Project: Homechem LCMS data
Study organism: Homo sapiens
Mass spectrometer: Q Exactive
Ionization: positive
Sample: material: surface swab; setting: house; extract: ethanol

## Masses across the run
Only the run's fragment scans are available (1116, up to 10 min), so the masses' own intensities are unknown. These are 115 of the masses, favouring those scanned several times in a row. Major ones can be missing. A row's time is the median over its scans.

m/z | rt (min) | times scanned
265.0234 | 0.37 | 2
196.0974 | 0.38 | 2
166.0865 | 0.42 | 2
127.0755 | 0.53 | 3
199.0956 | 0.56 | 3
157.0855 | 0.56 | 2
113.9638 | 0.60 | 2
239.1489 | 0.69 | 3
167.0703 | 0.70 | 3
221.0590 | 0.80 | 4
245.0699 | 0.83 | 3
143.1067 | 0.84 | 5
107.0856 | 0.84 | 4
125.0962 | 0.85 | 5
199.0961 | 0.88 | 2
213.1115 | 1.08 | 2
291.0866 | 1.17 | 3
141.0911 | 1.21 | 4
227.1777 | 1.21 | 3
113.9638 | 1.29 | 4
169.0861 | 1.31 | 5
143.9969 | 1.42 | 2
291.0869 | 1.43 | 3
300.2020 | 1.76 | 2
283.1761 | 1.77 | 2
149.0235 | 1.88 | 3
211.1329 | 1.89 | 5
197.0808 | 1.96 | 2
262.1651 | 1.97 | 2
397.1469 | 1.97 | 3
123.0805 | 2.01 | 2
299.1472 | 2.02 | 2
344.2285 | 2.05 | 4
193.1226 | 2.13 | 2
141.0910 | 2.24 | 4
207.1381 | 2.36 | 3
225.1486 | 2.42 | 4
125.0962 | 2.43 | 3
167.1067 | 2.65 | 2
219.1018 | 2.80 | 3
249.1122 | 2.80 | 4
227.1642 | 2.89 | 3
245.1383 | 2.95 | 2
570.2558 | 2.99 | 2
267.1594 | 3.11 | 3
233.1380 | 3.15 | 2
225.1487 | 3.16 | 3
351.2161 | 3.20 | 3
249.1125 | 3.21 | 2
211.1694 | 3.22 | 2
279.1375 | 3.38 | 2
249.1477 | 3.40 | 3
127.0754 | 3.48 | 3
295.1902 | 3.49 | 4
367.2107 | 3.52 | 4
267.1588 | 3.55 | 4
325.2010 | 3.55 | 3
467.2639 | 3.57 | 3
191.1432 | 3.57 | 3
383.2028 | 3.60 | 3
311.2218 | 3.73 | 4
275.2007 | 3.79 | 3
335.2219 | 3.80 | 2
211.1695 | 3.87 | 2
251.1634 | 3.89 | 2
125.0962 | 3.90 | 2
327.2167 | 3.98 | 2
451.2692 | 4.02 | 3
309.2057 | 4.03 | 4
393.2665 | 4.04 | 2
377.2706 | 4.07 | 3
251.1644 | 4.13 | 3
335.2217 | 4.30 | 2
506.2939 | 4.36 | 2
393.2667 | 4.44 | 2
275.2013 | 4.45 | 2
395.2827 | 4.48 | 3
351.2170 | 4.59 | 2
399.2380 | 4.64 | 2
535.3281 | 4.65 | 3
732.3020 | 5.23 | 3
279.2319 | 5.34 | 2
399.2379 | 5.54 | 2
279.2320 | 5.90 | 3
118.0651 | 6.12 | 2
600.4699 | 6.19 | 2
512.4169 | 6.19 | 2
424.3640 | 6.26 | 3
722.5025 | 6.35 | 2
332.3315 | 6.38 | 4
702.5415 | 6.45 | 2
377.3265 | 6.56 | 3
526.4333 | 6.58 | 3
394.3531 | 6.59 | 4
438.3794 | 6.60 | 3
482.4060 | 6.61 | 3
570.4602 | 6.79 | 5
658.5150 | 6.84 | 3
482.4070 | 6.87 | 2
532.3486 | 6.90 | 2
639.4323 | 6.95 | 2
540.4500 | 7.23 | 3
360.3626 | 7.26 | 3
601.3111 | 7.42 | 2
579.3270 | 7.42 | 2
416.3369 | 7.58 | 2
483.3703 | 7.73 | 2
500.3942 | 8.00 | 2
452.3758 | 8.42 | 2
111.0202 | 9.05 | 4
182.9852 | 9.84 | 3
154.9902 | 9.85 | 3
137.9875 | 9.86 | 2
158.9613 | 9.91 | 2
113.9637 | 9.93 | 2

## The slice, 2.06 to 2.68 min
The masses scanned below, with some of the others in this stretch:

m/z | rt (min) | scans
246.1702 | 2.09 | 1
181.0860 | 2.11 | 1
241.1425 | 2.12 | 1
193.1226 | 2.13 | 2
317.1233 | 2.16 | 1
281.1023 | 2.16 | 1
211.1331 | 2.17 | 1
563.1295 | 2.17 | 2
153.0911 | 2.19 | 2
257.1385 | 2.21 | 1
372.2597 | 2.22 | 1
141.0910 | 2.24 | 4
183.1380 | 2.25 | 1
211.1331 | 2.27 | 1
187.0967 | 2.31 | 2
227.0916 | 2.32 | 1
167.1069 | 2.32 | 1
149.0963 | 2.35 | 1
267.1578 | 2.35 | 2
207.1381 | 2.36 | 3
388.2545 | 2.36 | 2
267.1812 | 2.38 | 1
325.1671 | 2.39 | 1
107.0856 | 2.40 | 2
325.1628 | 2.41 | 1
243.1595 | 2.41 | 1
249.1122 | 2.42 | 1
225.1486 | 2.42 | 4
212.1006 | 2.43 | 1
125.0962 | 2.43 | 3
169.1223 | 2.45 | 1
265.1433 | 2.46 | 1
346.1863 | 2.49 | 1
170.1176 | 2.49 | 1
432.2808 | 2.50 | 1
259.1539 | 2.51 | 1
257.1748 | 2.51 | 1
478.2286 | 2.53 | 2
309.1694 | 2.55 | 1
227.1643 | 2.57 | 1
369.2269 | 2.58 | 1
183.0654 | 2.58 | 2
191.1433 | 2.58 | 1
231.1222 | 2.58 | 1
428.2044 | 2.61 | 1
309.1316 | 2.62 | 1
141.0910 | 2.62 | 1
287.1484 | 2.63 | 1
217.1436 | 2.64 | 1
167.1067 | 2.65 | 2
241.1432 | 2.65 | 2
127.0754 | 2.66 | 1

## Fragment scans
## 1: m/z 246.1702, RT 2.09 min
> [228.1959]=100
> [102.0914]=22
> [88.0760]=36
Composition C12H24NO4+; not identified further. A better scan would help confirm this.

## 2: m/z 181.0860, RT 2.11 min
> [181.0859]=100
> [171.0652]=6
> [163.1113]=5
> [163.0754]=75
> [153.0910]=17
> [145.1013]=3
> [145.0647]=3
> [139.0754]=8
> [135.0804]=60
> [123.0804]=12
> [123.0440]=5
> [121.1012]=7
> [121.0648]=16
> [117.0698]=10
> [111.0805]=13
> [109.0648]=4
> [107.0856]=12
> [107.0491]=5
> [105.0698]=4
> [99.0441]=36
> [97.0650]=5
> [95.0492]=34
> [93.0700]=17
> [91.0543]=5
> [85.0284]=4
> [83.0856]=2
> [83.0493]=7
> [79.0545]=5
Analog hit: 3,4-dihydroxyphenylglycol | OCC(O)c1ccc(O)c(O)c1 | [M+H-H2O]+ | delta +28.0313 | +C2H4. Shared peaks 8, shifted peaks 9. Ion formula C10H13O3+. The formula is firmer than the structure.
Assigned peaks:
m/z 79.0545 C6H7+
m/z 83.0493 C5H7O+ (C5H6O2 lost)
m/z 93.0700 C7H9+ (C3H4O3 lost)
m/z 95.0492 C6H7O+ (C4H6O2 lost)
m/z 97.0650 C6H9O+ (C4H4O2 lost)
m/z 107.0491 C7H7O+ (C3H6O2 lost)
m/z 107.0856 C8H11+ (C2H2O3 lost)
m/z 111.0805 C7H11O+ (C3H2O2 lost)
m/z 121.0648 C8H9O+ (C2H4O2 lost)
m/z 123.0440 C7H7O2+ (C3H6O lost)
m/z 123.0804 C8H11O+ (C2H2O2 lost)
m/z 135.0804 C9H11O+ (CH2O2 lost)
m/z 139.0754 C8H11O2+ (C2H2O lost)
m/z 153.0910 C9H13O2+ (CO lost)
m/z 163.0754 C10H11O2+ (H2O lost)
m/z 181.0859 precursor

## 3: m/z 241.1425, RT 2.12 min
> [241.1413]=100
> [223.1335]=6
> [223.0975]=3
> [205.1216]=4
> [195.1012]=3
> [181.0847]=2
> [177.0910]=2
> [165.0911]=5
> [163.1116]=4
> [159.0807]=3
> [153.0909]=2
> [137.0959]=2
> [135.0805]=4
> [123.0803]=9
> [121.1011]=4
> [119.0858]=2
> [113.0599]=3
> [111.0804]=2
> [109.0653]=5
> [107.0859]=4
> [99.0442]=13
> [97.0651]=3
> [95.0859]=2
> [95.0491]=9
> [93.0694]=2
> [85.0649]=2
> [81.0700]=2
Neutral losses: 2 H2O to 205.1216, C2H6O to 195.1012. Low-mass fragments fit 163.1116 C11H15O+, 137.0959 C9H13O+, 135.0805 C9H11O+, 123.0803 C8H11O+, 121.1011 C9H13+, 119.0858 C9H11+, 113.0599 C6H9O2+, 111.0804 C7H11O+, 109.0653 C7H9O+, 107.0859 C8H11+, 99.0442 C5H7O2+, 97.0651 C6H9O+, 95.0859 C7H11+, 95.0491 C6H7O+, 93.0694 C7H9+, 85.0649 C5H9O+, 81.0700 C6H9+.

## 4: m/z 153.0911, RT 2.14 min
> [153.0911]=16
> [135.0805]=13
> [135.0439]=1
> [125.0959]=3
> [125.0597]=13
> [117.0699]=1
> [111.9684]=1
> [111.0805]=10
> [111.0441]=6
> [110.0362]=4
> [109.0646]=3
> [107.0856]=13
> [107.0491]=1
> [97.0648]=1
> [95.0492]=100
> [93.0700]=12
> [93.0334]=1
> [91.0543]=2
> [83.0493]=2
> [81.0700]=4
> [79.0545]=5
Composition C9H13O2+; not identified further.
Assigned peaks:
m/z 79.0545 C6H7+ (C3H6O2 lost)
m/z 93.0700 C7H9+ (C2H4O2 lost)
m/z 95.0492 C6H7O+ (C3H6O lost)
m/z 107.0856 C8H11+ (CH2O2 lost)
m/z 111.0441 C6H7O2+ (C3H6 lost)
m/z 111.0805 C7H11O+ (C2H2O lost)
m/z 125.0597 C7H9O2+ (C2H4 lost)
m/z 135.0805 C9H11O+ (H2O lost)
m/z 153.0911 precursor

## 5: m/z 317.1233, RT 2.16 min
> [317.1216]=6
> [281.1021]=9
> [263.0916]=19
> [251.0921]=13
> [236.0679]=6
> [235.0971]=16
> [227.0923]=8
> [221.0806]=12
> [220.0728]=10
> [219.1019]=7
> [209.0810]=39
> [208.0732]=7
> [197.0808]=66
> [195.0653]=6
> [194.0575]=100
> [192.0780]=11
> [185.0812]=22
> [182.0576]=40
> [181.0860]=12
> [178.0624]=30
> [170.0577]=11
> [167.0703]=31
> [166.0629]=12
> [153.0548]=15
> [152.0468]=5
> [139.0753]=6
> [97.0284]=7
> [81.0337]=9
C14H21O8+; most likely C14H20O8 as [M+H]+. No structure assigned.
Assigned peaks:
m/z 81.0337 C5H5O+
m/z 97.0284 C5H5O2+
m/z 139.0753 C8H11O2+
m/z 153.0548 C8H9O3+
m/z 166.0629 C9H10O3+•
m/z 167.0703 C9H11O3+
m/z 170.0577 C8H10O4+•
m/z 178.0624 C10H10O3+•
m/z 181.0860 C10H13O3+
m/z 182.0576 C9H10O4+•
m/z 185.0812 C9H13O4+
m/z 192.0780 C11H12O3+•
m/z 194.0575 C10H10O4+•
m/z 195.0653 C10H11O4+
m/z 197.0808 C10H13O4+
m/z 209.0810 C11H13O4+
m/z 219.1019 C13H15O3+
m/z 220.0728 C12H12O4+•
m/z 221.0806 C12H13O4+
m/z 227.0923 C11H15O5+ (C3H6O3 lost)
m/z 235.0971 C13H15O4+
m/z 251.0921 C13H15O5+
m/z 263.0916 C14H15O5+ (3 H2O lost)
m/z 281.1021 C14H17O6+ (2 H2O lost)
m/z 317.1216 precursor

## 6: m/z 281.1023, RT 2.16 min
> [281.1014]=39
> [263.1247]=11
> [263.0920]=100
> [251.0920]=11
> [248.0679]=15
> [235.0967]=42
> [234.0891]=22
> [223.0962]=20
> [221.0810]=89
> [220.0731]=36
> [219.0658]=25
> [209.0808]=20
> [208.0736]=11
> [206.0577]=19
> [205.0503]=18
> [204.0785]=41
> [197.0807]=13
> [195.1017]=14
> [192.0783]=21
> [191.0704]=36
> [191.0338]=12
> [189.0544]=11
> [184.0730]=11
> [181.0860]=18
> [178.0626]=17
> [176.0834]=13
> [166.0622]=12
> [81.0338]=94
Comes out with scan 5, and the two masses fit one molecule, C14H20O8, as [M+H]+ there and [M+H-2H2O]+ here. The ion is then C14H17O6+.
Assigned peaks:
m/z 81.0338 C5H5O+
m/z 166.0622 C9H10O3+•
m/z 176.0834 C11H12O2+•
m/z 178.0626 C10H10O3+•
m/z 181.0860 C10H13O3+
m/z 189.0544 C11H9O3+ (C3H8O3 lost)
m/z 191.0338 C10H7O4+ (C4H10O2 lost)
m/z 191.0704 C11H11O3+ (C3H6O3 lost)
m/z 192.0783 C11H12O3+•
m/z 195.1017 C11H15O3+ (C3H2O3 lost)
m/z 197.0807 C10H13O4+ (C4H4O2 lost)
m/z 204.0785 C12H12O3+•
m/z 205.0503 C11H9O4+ (C3H8O2 lost)
m/z 206.0577 C11H10O4+•
m/z 208.0736 C11H12O4+•
m/z 209.0808 C11H13O4+ (C3H4O2 lost)
m/z 219.0658 C12H11O4+ (C2H6O2 lost)
m/z 220.0731 C12H12O4+•
m/z 221.0810 C12H13O4+ (C2H4O2 lost)
m/z 223.0962 C12H15O4+ (C2H2O2 lost)
m/z 234.0891 C13H14O4+•
m/z 235.0967 C13H15O4+ (CH2O2 lost)
m/z 248.0679 C13H12O5+•
m/z 251.0920 C13H15O5+ (CH2O lost)
m/z 263.0920 C14H15O5+ (H2O lost)
m/z 281.1014 precursor

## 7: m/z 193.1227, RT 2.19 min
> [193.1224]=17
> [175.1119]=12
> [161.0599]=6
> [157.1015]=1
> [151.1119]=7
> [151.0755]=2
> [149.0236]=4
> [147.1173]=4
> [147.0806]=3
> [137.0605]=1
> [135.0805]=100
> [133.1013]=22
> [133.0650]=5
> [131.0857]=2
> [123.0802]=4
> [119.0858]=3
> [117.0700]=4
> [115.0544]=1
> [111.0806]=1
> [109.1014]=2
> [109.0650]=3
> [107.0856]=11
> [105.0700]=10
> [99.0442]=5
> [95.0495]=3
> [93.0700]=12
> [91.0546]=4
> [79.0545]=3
Composition C12H17O2+; not identified further.
Assigned peaks:
m/z 91.0546 C7H7+
m/z 93.0700 C7H9+
m/z 99.0442 C5H7O2+ (C7H10 lost)
m/z 105.0700 C8H9+ (C4H8O2 lost)
m/z 107.0856 C8H11+ (C4H6O2 lost)
m/z 133.0650 C9H9O+ (C3H8O lost)
m/z 133.1013 C10H13+ (C2H4O2 lost)
m/z 135.0805 C9H11O+ (C3H6O lost)
m/z 151.1119 C10H15O+ (C2H2O lost)
m/z 175.1119 C12H15O+ (H2O lost)
m/z 193.1224 precursor

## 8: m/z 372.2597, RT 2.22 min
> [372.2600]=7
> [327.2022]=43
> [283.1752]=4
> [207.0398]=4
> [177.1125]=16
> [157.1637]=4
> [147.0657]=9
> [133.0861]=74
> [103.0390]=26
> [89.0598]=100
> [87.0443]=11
C16H38NO8+; most likely C16H34O8 as [M+NH4]+. No structure assigned. Class: Organooxygen compounds.
Assigned peaks:
m/z 87.0443 C4H7O2+
m/z 89.0598 C4H9O2+
m/z 103.0390 C4H7O3+
m/z 133.0861 C6H13O3+
m/z 147.0657 C6H11O4+
m/z 177.1125 C8H17O4+
m/z 283.1752 C12H27O7+ (C4H11NO lost)
m/z 327.2022 C14H31O8+ (C2H7N lost)
m/z 372.2600 precursor

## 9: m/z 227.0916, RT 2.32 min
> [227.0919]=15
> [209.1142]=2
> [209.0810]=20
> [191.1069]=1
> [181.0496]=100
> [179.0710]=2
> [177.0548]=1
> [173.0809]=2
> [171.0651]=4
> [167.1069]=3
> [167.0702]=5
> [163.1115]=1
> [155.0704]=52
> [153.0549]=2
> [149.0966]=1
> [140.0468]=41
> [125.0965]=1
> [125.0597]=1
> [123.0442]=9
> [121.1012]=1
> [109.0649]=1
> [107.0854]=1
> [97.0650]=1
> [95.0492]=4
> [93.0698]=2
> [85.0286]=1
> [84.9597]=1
[M+H]+ of C11H14O5; a weak lead is COc1cc(C(=O)CCO)cc(OC)c1O or something close to it. Class: Organooxygen compounds.
Assigned peaks:
m/z 123.0442 C7H7O2+
m/z 140.0468 C7H8O3+•
m/z 155.0704 C8H11O3+ (C3H4O2 lost)
m/z 167.0702 C9H11O3+ (C2H4O2 lost)
m/z 181.0496 C9H9O4+ (C2H6O lost)
m/z 209.0810 C11H13O4+ (H2O lost)
m/z 227.0919 precursor
Chance of each structure for C11H14O5 [M+H]+:
COc1cc(C(=O)CCO)cc(OC)c1O: 0.40
not listed: 0.60

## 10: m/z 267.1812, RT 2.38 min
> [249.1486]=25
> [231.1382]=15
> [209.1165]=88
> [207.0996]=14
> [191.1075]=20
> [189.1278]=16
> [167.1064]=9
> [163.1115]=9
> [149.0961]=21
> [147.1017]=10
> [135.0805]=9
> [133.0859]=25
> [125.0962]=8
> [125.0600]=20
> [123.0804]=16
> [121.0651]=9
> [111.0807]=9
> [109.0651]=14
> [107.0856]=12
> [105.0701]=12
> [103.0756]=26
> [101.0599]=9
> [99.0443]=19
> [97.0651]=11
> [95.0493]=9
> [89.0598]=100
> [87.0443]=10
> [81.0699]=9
Tentative composition C12H27O6+.
Assigned peaks:
m/z 81.0699 C6H9+
m/z 87.0443 C4H7O2+
m/z 89.0598 C4H9O2+
m/z 95.0493 C6H7O+
m/z 97.0651 C6H9O+
m/z 99.0443 C5H7O2+
m/z 101.0599 C5H9O2+
m/z 103.0756 C5H11O2+
m/z 105.0701 C8H9+
m/z 107.0856 C8H11+
m/z 109.0651 C7H9O+
m/z 111.0807 C7H11O+
m/z 121.0651 C8H9O+
m/z 123.0804 C8H11O+
m/z 125.0600 C7H9O2+
m/z 125.0962 C8H13O+
m/z 133.0859 C6H13O3+
m/z 135.0805 C9H11O+
m/z 147.1017 C7H15O3+
m/z 149.0961 C10H13O+
m/z 163.1115 C11H15O+
m/z 167.1064 C10H15O2+

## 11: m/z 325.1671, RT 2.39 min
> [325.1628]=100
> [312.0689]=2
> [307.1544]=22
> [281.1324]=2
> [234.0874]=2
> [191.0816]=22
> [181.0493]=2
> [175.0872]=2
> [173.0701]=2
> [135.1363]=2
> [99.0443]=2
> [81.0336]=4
Low-mass fragments fit 99.0443 C5H7O2+, 81.0336 C5H5O+. Ranked ion formulas (unconfirmed): C18H21N4O2+ 0.49.

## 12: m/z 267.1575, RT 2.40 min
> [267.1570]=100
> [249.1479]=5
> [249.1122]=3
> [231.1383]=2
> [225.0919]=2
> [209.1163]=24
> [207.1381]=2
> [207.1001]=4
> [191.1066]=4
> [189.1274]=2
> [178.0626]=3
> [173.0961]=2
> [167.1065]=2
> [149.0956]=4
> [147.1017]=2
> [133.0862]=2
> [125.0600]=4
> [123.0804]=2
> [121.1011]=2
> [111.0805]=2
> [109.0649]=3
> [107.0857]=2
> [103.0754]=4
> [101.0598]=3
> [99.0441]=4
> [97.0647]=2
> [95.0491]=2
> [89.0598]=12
Tentative composition C13H24NaO4+. A better scan would help confirm this.

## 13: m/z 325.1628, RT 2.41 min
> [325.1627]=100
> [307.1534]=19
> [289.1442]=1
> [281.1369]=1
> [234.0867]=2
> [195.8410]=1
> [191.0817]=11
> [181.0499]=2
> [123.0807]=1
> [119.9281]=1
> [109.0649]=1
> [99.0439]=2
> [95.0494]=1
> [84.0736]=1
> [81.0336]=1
Likely metal adduct ion.

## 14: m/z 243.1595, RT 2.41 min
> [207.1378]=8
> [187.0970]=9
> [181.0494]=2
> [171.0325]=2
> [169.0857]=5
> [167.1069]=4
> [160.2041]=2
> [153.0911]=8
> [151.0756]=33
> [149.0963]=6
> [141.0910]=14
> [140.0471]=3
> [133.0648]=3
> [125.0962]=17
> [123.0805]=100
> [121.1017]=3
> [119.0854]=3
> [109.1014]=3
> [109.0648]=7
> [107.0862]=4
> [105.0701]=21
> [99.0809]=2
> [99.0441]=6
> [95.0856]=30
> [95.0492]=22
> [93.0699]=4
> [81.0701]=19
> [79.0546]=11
C13H23O4+; most likely C13H22O4 as [M+H]+. No structure assigned.
Assigned peaks:
m/z 79.0546 C6H7+
m/z 81.0701 C6H9+
m/z 95.0492 C6H7O+
m/z 95.0856 C7H11+
m/z 99.0441 C5H7O2+
m/z 105.0701 C8H9+
m/z 107.0862 C8H11+
m/z 109.0648 C7H9O+
m/z 123.0805 C8H11O+
m/z 125.0962 C8H13O+
m/z 141.0910 C8H13O2+
m/z 149.0963 C10H13O+
m/z 153.0911 C9H13O2+ (C4H10O2 lost)
m/z 169.0857 C9H13O3+ (C4H10O lost)
m/z 187.0970 C9H15O4+ (C4H8 lost)
m/z 207.1378 C13H19O2+ (2 H2O lost)

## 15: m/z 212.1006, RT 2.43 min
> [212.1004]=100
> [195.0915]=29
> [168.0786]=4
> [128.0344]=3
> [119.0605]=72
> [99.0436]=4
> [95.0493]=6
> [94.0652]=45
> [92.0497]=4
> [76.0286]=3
No confident match or formula.

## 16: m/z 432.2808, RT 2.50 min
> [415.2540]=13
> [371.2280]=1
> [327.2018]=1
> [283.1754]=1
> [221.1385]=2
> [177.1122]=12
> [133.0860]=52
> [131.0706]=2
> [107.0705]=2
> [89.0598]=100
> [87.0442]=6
Likely Nonaethylene glycol, OCCOCCOCCOCCOCCOCCOCCOCCOCCO (C18H38O10, [M+NH4]+). Class: Organooxygen compounds.
Assigned peaks:
m/z 87.0442 C4H7O2+
m/z 89.0598 C4H9O2+
m/z 133.0860 C6H13O3+
m/z 177.1122 C8H17O4+
m/z 415.2540 C18H39O10+ (NH3 lost)
Chance of each structure for C18H38O10 [M+NH4]+:
Nonaethylene glycol, OCCOCCOCCOCCOCCOCCOCCOCCOCCO: 0.88
not listed: 0.12

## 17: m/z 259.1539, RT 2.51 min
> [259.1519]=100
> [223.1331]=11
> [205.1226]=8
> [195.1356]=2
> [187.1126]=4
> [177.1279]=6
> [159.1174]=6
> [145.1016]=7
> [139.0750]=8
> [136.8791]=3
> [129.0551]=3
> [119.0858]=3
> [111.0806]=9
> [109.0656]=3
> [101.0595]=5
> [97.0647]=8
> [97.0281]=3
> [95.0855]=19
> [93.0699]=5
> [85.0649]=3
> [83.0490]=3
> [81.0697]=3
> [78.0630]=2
Neutral losses: 2 H2O to 223.1331, 3 H2O to 205.1226. Ranked ion formulas (unconfirmed): C13H23O5+ 0.83. The first would be C13H22O5 as [M+H]+. If C13H23O5+: fragments: 223.1331 C13H19O3+, 205.1226 C13H17O2+, 187.1126 C13H15O+, 177.1279 C12H17O+, 159.1174 C12H15+, 145.1016 C11H13+, 139.0750 C8H11O2+, 129.0551 C6H9O3+, 119.0858 C9H11+, 111.0806 C7H11O+, 109.0656 C7H9O+, 101.0595 C5H9O2+, 97.0647 C6H9O+, 97.0281 C5H5O2+, 95.0855 C7H11+, 93.0699 C7H9+, 85.0649 C5H9O+, 83.0490 C5H7O+, 81.0697 C6H9+. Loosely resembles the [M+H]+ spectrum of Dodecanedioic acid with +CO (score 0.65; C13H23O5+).

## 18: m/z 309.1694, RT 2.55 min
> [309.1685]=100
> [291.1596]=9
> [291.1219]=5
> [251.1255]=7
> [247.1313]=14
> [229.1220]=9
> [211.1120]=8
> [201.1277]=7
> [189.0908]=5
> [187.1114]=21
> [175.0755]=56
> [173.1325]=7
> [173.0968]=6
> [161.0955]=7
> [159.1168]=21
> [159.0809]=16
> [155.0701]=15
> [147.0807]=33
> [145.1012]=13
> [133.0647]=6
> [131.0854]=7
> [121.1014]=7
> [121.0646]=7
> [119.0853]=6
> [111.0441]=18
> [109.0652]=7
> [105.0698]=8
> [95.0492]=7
C17H25O5+; most likely C17H24O5 as [M+H]+. No structure assigned.
Assigned peaks:
m/z 95.0492 C6H7O+
m/z 105.0698 C8H9+
m/z 109.0652 C7H9O+
m/z 111.0441 C6H7O2+
m/z 119.0853 C9H11+
m/z 121.0646 C8H9O+
m/z 121.1014 C9H13+
m/z 131.0854 C10H11+
m/z 133.0647 C9H9O+
m/z 145.1012 C11H13+
m/z 147.0807 C10H11O+
m/z 155.0701 C8H11O3+
m/z 159.0809 C11H11O+
m/z 159.1168 C12H15+
m/z 161.0955 C11H13O+
m/z 173.0968 C12H13O+
m/z 173.1325 C13H17+
m/z 175.0755 C11H11O2+
m/z 187.1114 C13H15O+
m/z 189.0908 C12H13O2+
m/z 201.1277 C14H17O+
m/z 211.1120 C15H15O+
m/z 229.1220 C15H17O2+
m/z 291.1596 C17H23O4+ (H2O lost)
m/z 309.1685 precursor

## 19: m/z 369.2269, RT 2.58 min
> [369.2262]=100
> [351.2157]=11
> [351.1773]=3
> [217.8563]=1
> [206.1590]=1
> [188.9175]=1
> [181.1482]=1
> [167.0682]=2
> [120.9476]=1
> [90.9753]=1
C18H34NaO6+; most likely C18H34O6 as [M+Na]+. No structure assigned.

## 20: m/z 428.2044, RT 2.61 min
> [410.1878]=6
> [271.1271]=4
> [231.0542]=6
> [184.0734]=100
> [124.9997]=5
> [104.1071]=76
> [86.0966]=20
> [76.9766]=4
Likely the lipid LPC 9:1;O2 (C17H34NO9P, [M+H]+).
Assigned peaks:
m/z 86.0966 C5H12N+
m/z 104.1071 C5H14NO+
m/z 124.9997 C2H6O4P+
m/z 184.0734 C5H15NO4P+

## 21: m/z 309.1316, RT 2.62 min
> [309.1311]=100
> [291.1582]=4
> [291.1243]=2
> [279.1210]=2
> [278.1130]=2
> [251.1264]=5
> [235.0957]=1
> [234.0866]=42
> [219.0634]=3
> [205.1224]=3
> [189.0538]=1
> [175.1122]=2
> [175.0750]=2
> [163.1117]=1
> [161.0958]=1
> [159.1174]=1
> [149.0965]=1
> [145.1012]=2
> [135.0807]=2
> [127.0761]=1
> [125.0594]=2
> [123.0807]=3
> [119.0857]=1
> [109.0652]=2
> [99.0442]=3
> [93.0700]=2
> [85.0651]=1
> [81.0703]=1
[M+Na]+ of C14H22O6; best candidate, uncertain: COc1cc(CCCO)cc(OC)c1OC(CO)CO. Class: Benzene and substituted derivatives.
Assigned peaks:
m/z 93.0700 C7H9+
m/z 99.0442 C5H7O2+
m/z 109.0652 C7H9O+
m/z 123.0807 C8H11O+
m/z 135.0807 C9H11O+
m/z 145.1012 C11H13+
m/z 175.0750 C11H11O2+
m/z 175.1122 C12H15O+
m/z 205.1224 C13H17O2+
m/z 219.0634 C10H12NaO4+ (C4H10O2 lost)
m/z 234.0866 C11H15NaO4+•
m/z 251.1264 C12H20NaO4+ (C2H2O2 lost)
m/z 279.1210 C13H20NaO5+ (CH2O lost)
m/z 309.1311 precursor
Chance of each structure for C14H22O6 [M+Na]+:
COc1cc(CCCO)cc(OC)c1OC(CO)CO: 0.51
not listed: 0.49

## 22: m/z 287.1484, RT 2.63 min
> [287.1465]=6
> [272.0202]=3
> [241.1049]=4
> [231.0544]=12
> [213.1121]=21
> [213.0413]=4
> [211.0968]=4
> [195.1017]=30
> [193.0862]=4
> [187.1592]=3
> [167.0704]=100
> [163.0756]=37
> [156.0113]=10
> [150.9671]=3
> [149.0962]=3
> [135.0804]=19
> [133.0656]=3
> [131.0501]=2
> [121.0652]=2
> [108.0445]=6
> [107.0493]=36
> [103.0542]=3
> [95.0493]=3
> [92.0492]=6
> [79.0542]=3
[M+H]+ of C14H22O6; best candidate, uncertain: COc1cc(CCCO)cc(OC)c1OC(CO)CO. Class: Benzene and substituted derivatives.
Assigned peaks:
m/z 107.0493 C7H7O+
m/z 135.0804 C9H11O+
m/z 167.0704 C9H11O3+
m/z 195.1017 C11H15O3+ (C3H8O3 lost)
m/z 211.0968 C11H15O4+ (C3H8O2 lost)
m/z 213.1121 C11H17O4+ (C3H6O2 lost)
m/z 287.1465 precursor
Chance of each structure for C14H22O6 [M+H]+:
COc1cc(CCCO)cc(OC)c1OC(CO)CO: 0.66
not listed: 0.34

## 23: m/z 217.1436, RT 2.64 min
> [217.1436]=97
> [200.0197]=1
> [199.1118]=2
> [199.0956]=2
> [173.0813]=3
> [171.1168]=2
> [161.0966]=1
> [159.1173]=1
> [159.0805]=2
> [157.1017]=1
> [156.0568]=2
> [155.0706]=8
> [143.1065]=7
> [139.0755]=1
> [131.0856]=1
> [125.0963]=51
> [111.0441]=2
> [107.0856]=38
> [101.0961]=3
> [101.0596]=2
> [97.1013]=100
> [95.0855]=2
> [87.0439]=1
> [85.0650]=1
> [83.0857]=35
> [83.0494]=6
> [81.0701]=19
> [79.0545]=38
Tentatively the lipid MG 8:0;O (C11H22O5, [M+H-H2O]+).
Assigned peaks:
m/z 79.0545 C6H7+
m/z 81.0701 C6H9+
m/z 83.0494 C5H7O+
m/z 83.0857 C6H11+
m/z 97.1013 C7H13+
m/z 107.0856 C8H11+
m/z 125.0963 C8H13O+ (C3H8O3 lost)
m/z 143.1065 C8H15O2+ (C3H6O2 lost)
m/z 155.0706 C8H11O3+
m/z 217.1436 precursor

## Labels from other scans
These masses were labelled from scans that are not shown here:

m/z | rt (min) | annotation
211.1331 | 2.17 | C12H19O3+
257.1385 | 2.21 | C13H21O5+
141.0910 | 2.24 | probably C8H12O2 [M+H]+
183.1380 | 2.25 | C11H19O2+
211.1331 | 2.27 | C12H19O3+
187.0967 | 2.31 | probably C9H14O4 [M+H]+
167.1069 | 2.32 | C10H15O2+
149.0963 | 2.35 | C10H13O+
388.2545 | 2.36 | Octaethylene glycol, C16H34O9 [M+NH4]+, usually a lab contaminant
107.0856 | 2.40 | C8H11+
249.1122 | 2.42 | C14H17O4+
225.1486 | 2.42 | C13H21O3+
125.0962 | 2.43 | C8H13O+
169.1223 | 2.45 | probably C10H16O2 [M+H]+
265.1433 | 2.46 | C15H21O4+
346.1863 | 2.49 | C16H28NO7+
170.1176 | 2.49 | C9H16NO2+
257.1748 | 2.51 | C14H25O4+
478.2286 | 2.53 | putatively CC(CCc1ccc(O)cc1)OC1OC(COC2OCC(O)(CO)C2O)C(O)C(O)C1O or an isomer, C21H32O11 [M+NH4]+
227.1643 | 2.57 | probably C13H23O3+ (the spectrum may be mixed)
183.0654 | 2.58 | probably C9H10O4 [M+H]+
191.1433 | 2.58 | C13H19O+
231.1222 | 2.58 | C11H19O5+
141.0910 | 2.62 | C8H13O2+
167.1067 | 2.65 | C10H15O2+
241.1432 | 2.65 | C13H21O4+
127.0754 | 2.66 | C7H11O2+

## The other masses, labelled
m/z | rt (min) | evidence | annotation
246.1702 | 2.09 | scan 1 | probably C12H24NO4+
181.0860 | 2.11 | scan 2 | C10H13O3+
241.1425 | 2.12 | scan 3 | unknown
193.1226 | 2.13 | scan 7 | C12H17O2+
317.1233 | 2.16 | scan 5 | probably C14H20O8 [M+H]+
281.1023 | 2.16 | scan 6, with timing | probably [M+H-2H2O]+ of the molecule that gives 317.1233 (C14H20O8)
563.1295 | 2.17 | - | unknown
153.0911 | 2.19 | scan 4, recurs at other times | C9H13O2+ (perhaps background, or a peak's tail)
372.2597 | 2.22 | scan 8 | probably C16H34O8 [M+NH4]+
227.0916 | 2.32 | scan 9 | tentatively COc1cc(C(=O)CCO)cc(OC)c1O or an isomer, C11H14O5 [M+H]+
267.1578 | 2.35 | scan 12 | tentatively C13H24NaO4+
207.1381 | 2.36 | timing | probably [M+H-2H2O]+ of the molecule that gives 243.1595 (C13H22O4)
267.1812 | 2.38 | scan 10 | tentatively C12H27O6+
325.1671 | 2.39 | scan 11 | unknown
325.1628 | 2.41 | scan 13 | probably a metal adduct ion
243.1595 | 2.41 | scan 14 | probably C13H22O4 [M+H]+
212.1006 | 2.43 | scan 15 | unknown
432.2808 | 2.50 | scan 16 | likely Nonaethylene glycol, C18H38O10 [M+NH4]+, usually a lab contaminant
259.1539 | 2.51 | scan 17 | unknown
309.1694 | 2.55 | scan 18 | probably C17H24O5 [M+H]+
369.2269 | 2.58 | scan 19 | probably C18H34O6 [M+Na]+
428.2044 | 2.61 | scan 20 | likely LPC 9:1;O2, C17H34NO9P [M+H]+
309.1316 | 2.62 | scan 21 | tentatively COc1cc(CCCO)cc(OC)c1OC(CO)CO, C14H22O6 [M+Na]+
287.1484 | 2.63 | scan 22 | tentatively COc1cc(CCCO)cc(OC)c1OC(CO)CO, C14H22O6 [M+H]+
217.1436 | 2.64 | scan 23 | tentatively MG 8:0;O, C11H22O5 [M+H-H2O]+

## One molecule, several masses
- At 2.16 min, 2 masses probably come from one molecule, C14H20O8: 317.1233 [M+H]+ and 281.1023 [M+H-2H2O]+.
- At 2.41 min, 2 masses probably come from one molecule, C13H22O4: 243.1595 [M+H]+ and 207.1381 [M+H-2H2O]+.